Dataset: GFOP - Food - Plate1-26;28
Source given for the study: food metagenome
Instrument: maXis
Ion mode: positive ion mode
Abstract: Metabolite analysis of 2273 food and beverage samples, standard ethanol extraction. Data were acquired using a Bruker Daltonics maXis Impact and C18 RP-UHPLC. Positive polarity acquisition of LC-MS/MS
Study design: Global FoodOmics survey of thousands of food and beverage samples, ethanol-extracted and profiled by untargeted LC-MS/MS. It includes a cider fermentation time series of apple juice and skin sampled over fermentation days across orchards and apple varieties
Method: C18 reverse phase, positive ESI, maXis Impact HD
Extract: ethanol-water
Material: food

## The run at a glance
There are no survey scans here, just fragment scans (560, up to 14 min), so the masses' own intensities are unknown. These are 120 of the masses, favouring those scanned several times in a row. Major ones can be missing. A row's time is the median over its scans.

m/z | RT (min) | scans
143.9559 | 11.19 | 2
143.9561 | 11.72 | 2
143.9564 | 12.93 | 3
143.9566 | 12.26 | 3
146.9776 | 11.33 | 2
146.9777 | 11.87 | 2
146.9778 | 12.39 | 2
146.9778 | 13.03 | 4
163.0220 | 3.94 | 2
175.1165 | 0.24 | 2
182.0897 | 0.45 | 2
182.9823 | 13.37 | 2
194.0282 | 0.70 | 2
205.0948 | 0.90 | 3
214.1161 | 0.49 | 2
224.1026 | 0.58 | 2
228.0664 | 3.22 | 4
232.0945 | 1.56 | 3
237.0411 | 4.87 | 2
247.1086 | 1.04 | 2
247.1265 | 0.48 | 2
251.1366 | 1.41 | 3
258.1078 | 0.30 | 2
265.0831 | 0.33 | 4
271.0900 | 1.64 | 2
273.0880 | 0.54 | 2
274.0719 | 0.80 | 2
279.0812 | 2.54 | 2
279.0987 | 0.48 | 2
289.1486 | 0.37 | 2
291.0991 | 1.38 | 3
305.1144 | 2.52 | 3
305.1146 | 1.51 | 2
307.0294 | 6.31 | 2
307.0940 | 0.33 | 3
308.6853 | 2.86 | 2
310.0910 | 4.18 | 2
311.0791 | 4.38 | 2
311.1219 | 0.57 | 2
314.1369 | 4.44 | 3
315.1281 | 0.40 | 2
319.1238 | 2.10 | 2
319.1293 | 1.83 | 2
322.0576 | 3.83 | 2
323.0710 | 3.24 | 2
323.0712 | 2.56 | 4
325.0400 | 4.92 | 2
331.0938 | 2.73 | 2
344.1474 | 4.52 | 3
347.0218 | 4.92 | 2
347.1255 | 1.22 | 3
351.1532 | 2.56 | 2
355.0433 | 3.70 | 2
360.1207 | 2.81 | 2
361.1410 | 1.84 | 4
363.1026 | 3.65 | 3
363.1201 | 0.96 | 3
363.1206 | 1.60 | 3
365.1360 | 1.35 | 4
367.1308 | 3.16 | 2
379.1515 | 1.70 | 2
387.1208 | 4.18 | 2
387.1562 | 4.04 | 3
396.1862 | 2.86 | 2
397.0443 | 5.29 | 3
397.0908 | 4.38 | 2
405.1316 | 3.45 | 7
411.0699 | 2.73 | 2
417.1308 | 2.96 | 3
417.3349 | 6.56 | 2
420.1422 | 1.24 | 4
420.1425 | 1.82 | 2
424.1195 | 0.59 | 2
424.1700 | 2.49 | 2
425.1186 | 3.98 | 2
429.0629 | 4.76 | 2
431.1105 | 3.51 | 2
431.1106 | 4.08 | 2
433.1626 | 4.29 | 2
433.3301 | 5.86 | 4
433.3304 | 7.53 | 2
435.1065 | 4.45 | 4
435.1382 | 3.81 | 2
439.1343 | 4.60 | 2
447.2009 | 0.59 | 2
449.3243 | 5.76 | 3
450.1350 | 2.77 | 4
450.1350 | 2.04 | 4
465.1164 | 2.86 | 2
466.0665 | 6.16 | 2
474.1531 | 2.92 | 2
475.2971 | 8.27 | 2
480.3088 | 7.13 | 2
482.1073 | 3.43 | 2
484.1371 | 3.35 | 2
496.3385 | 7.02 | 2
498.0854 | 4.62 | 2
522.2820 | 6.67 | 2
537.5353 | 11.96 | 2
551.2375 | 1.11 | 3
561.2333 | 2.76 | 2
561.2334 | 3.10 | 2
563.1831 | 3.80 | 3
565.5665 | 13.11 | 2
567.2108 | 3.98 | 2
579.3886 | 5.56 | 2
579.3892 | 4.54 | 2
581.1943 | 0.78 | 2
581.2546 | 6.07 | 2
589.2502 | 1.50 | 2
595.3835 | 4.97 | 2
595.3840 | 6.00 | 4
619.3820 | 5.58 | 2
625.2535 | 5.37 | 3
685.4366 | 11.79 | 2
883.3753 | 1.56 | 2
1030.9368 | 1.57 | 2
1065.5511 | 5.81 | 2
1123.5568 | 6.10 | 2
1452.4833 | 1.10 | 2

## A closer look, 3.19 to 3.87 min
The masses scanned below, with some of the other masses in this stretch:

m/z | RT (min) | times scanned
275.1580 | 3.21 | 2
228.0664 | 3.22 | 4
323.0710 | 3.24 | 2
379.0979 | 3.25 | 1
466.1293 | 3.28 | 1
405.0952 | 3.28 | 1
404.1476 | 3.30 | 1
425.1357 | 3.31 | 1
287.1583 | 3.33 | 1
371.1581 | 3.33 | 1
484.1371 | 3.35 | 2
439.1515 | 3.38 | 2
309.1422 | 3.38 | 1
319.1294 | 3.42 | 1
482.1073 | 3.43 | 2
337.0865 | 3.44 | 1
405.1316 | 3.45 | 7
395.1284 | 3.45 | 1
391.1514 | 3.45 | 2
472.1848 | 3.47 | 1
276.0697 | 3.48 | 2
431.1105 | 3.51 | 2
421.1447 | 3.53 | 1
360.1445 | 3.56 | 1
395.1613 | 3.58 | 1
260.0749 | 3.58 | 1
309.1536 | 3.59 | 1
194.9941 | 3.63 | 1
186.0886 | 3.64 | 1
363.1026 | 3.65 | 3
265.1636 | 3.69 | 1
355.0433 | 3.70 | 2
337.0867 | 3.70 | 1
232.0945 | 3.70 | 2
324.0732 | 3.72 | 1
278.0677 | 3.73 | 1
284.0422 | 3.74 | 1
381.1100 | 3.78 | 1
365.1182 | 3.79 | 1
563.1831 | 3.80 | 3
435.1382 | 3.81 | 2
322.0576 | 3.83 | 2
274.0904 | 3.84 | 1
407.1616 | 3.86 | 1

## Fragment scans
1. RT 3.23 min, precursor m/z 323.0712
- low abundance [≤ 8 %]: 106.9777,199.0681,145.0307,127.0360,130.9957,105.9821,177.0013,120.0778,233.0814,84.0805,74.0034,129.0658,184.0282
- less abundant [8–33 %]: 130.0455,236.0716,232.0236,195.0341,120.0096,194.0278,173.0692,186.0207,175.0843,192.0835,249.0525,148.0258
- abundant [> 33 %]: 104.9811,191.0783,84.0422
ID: [M+H]+ of C11H18N2O5S2, probably gamma-glutamyl-S-allylmercaptocysteine, C=CCSSCC(NC(=O)CCC(N)C(=O)O)C(=O)O.
Assigned peaks: 84.0805 C5H10N+ | 104.9811 C2HO5+ | 129.0658 C5H9N2O2+ | 186.0207 C7H8NO3S+ | 195.0341 C9H9NO2S+• | 249.0525 C8H13N2O5S+ (piece *SCC(NC(=O)CCC(N)C(=O)O)C(=O)O)
Chance of each structure for C11H18N2O5S2 [M+H]+: gamma-glutamyl-S-allylmercaptocysteine, C=CCSSCC(NC(=O)CCC(N)C(=O)O)C(=O)O, p=0.72 | other, p=0.28

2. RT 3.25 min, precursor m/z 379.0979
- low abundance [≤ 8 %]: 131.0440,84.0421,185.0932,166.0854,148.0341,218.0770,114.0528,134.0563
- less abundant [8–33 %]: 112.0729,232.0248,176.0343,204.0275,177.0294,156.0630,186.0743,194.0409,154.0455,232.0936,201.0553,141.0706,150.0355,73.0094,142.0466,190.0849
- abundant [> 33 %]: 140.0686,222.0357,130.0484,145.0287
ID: Tentative composition C16H20NaO9+. This scan alone may not settle the call.

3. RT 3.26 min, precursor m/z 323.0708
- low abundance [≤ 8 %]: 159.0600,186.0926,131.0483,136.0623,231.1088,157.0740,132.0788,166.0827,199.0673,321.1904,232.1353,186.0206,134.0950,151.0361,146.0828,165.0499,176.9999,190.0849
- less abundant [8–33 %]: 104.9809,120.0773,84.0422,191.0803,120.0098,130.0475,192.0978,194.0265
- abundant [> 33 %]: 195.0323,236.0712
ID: [M+H]+ of C11H18N2O5S2, probably gamma-glutamyl-S-allylmercaptocysteine, C=CCSSCC(NC(=O)CCC(N)C(=O)O)C(=O)O. This scan alone may not settle the call.
Assigned peaks: 104.9809 C2HO5+ | 131.0483 C9H7O+ | 151.0361 C4H11N2S2+ | 165.0499 C4H9N2O5+ | 176.9999 C9H5O2S+ | 186.0206 C7H8NO3S+ | 191.0803 C10H11N2O2+ | 194.0265 C9H8NO2S+ | 195.0323 C6H11O5S+
Chance of each structure for C11H18N2O5S2 [M+H]+: gamma-glutamyl-S-allylmercaptocysteine, C=CCSSCC(NC(=O)CCC(N)C(=O)O)C(=O)O, p=0.71 | other, p=0.29

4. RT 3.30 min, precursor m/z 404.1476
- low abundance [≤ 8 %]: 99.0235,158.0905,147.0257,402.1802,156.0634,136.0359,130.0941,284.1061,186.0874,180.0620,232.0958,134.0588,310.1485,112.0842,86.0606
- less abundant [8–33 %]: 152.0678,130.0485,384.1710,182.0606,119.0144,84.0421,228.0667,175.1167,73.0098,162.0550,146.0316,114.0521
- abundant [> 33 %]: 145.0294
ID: Tentative composition C19H25F3NO3S+.
Assigned peaks: 73.0098 C3H5S+ | 86.0606 C4H8NO+ | 114.0521 C3H7F3N+ | 119.0144 C4H4FO3+ | 134.0588 C8H8NO+ | 136.0359 C5H5F3N+ | 152.0678 C6H9F3N+ | 156.0634 C5H9F3NO+ | 228.0667 C8H13F3NOS+

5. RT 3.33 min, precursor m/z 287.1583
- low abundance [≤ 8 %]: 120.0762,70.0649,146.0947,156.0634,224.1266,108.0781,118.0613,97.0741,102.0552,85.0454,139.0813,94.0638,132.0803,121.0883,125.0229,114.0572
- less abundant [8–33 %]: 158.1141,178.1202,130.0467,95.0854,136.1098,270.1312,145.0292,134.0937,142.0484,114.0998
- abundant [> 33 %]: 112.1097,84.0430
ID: Fragments with one fitting formula: 95.0854 C7H11+, 70.0649 C4H8N+.

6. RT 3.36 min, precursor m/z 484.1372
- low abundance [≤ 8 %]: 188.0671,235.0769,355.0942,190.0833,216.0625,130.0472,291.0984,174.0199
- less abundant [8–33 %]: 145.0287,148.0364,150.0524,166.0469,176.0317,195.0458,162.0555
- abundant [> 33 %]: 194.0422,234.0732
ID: Formula candidates: C23H27NNaO7S+, score 0.17.

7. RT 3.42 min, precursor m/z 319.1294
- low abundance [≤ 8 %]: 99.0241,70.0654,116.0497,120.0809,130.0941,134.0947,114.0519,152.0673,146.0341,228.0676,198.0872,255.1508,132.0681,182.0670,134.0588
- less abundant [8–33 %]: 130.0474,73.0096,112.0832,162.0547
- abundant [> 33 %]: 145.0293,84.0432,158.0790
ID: C13H23N2O5S+; most likely C13H22N2O5S as [M+H]+. No structure assigned.

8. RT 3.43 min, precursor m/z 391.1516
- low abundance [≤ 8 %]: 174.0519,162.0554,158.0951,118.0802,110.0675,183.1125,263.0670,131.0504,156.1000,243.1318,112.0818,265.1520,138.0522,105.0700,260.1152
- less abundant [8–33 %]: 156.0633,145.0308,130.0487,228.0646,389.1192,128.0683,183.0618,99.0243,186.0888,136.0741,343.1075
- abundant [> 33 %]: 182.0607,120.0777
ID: Fragments with one fitting formula: 105.0700 C8H9+.

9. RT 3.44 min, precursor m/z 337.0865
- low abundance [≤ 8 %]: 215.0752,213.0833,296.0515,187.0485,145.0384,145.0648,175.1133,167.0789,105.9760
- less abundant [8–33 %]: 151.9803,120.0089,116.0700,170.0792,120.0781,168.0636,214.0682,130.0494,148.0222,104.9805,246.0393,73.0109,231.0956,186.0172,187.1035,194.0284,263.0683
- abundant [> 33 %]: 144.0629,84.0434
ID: Tentative composition C12H21N2O5S2+.

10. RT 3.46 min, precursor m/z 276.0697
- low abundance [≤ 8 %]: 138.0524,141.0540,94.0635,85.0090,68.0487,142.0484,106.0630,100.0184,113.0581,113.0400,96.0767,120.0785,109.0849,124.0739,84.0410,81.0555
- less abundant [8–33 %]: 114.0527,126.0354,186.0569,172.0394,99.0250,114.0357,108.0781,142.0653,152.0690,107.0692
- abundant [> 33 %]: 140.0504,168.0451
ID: Fragments with one fitting formula: 142.0653 C10H8N+, 107.0692 C4H11O3+, 68.0487 C4H6N+.

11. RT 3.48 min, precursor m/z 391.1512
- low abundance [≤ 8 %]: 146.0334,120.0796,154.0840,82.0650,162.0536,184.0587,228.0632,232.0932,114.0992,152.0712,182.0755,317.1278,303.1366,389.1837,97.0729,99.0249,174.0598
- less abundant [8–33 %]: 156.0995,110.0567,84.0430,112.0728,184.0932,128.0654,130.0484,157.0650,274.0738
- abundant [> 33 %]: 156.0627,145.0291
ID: Fragments with one fitting formula: 120.0796 C8H10N+, 82.0650 C5H8N+.

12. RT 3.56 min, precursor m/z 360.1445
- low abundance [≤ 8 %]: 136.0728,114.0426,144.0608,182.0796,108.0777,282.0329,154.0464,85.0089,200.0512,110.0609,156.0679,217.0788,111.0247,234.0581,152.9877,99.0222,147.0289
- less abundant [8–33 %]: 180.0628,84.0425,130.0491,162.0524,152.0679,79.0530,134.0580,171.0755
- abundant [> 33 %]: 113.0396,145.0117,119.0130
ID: Fragments with one fitting formula: 171.0755 C7H11N2O3+.

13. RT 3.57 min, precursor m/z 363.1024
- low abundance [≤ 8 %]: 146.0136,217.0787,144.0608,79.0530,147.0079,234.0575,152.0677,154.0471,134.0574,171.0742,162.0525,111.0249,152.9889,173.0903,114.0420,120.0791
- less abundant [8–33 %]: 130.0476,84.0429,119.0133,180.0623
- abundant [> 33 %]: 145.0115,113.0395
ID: Tentative composition C14H23N2O5S2+. This scan alone may not settle the call.

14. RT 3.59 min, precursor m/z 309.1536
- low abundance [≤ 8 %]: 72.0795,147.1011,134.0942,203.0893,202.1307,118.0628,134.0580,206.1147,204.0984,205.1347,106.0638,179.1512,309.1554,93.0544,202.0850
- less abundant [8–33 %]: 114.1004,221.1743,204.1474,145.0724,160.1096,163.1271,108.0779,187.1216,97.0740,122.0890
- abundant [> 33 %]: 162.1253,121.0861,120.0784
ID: Fragments with one fitting formula: 121.0861 C5H13O3+. Formula candidates: C14H21N4O4+, score 0.18.

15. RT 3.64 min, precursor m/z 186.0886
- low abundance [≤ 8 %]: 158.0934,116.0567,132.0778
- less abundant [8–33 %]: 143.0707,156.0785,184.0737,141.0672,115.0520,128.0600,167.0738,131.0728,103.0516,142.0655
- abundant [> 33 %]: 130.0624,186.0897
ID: Neutral losses: CH2O to 156.0785, CH3NO to 141.0672. Fragments with one fitting formula: 143.0707 C7H11O3+, 142.0655 C10H8N+.

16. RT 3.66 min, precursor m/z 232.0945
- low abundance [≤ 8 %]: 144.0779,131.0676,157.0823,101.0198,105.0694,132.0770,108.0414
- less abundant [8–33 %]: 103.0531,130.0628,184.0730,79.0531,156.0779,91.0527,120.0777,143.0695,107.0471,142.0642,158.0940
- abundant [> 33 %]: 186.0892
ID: Composition C13H14NO3+; not identified further.

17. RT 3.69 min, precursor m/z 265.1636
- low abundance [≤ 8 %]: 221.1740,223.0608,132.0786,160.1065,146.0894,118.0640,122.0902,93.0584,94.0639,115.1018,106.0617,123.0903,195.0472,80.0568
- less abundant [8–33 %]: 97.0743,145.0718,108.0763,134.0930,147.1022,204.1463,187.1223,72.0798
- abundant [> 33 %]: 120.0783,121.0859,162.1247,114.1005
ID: Formula candidates: C12H25O6+, score 0.51. Top candidate: [M+H]+ of C12H24O6. If C12H25O6+: fragments: 221.1740 C11H25O4+, 147.1022 C7H15O3+, 121.0859 C5H13O3+.

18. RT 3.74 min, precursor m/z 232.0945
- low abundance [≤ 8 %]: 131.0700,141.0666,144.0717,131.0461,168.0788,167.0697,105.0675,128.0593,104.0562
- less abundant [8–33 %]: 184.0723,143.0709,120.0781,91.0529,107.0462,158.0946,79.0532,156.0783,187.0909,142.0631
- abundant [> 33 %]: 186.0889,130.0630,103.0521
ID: Neutral losses: CH2O2 to 186.0889, C2H2O3 to 158.0946, C5H7NO3 to 103.0521. Fragments with one fitting formula: 143.0709 C7H11O3+, 79.0532 C6H7+.

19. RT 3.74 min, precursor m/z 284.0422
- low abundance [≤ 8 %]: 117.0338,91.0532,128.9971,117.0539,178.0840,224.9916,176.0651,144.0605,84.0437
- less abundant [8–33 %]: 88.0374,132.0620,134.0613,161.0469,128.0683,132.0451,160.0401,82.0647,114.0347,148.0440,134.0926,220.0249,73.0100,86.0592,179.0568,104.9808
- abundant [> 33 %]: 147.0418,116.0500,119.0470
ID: Fragments with one fitting formula: 116.0500 C8H6N+, 91.0532 C7H7+, 86.0592 C4H8NO+, 82.0647 C5H8N+.

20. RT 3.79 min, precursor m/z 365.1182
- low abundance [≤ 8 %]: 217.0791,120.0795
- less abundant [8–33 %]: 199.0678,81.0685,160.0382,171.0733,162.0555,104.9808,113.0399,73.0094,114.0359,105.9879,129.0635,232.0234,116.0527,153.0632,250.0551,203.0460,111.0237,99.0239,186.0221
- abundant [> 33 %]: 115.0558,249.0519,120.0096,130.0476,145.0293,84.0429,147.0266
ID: Tentative composition C16H22NaO8+. This scan alone may not settle the call.

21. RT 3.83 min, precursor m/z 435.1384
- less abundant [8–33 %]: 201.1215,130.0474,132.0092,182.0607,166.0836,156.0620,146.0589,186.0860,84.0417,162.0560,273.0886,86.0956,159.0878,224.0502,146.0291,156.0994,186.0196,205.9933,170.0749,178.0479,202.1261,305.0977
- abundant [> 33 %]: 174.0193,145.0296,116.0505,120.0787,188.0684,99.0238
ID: Neutral losses: C6H10O5 to 273.0886. Fragments with one fitting formula: 86.0956 C5H12N+.

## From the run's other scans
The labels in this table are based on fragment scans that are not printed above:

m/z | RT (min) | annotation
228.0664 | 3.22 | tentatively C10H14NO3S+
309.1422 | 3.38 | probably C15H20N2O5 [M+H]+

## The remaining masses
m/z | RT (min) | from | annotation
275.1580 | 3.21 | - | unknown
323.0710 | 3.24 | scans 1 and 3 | likely gamma-glutamyl-S-allylmercaptocysteine, C11H18N2O5S2 [M+H]+
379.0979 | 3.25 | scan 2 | tentatively C16H20NaO9+
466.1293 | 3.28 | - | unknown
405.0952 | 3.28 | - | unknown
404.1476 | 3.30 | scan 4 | tentatively C19H25F3NO3S+
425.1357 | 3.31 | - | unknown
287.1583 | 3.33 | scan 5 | unknown
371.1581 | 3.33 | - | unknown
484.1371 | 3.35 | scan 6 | unknown
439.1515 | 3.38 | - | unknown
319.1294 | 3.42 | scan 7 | probably C13H22N2O5S [M+H]+
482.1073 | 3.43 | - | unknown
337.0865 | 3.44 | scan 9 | tentatively C12H21N2O5S2+
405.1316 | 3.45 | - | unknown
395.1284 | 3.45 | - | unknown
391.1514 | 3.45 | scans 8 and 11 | unknown
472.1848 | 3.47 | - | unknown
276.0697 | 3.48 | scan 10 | unknown
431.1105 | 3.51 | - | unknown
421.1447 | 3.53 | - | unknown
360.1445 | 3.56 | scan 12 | unknown
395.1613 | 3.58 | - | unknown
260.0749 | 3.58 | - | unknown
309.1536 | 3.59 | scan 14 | unknown
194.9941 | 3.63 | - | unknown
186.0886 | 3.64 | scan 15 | unknown
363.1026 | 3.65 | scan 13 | tentatively C14H23N2O5S2+
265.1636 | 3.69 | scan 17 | unknown
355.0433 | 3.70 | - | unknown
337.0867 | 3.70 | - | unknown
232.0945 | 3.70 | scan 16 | probably C13H14NO3+
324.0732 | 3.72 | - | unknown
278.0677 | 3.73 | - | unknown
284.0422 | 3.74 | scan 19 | unknown
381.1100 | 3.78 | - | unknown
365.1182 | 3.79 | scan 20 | tentatively C16H22NaO8+
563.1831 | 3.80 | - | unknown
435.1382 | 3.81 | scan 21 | unknown
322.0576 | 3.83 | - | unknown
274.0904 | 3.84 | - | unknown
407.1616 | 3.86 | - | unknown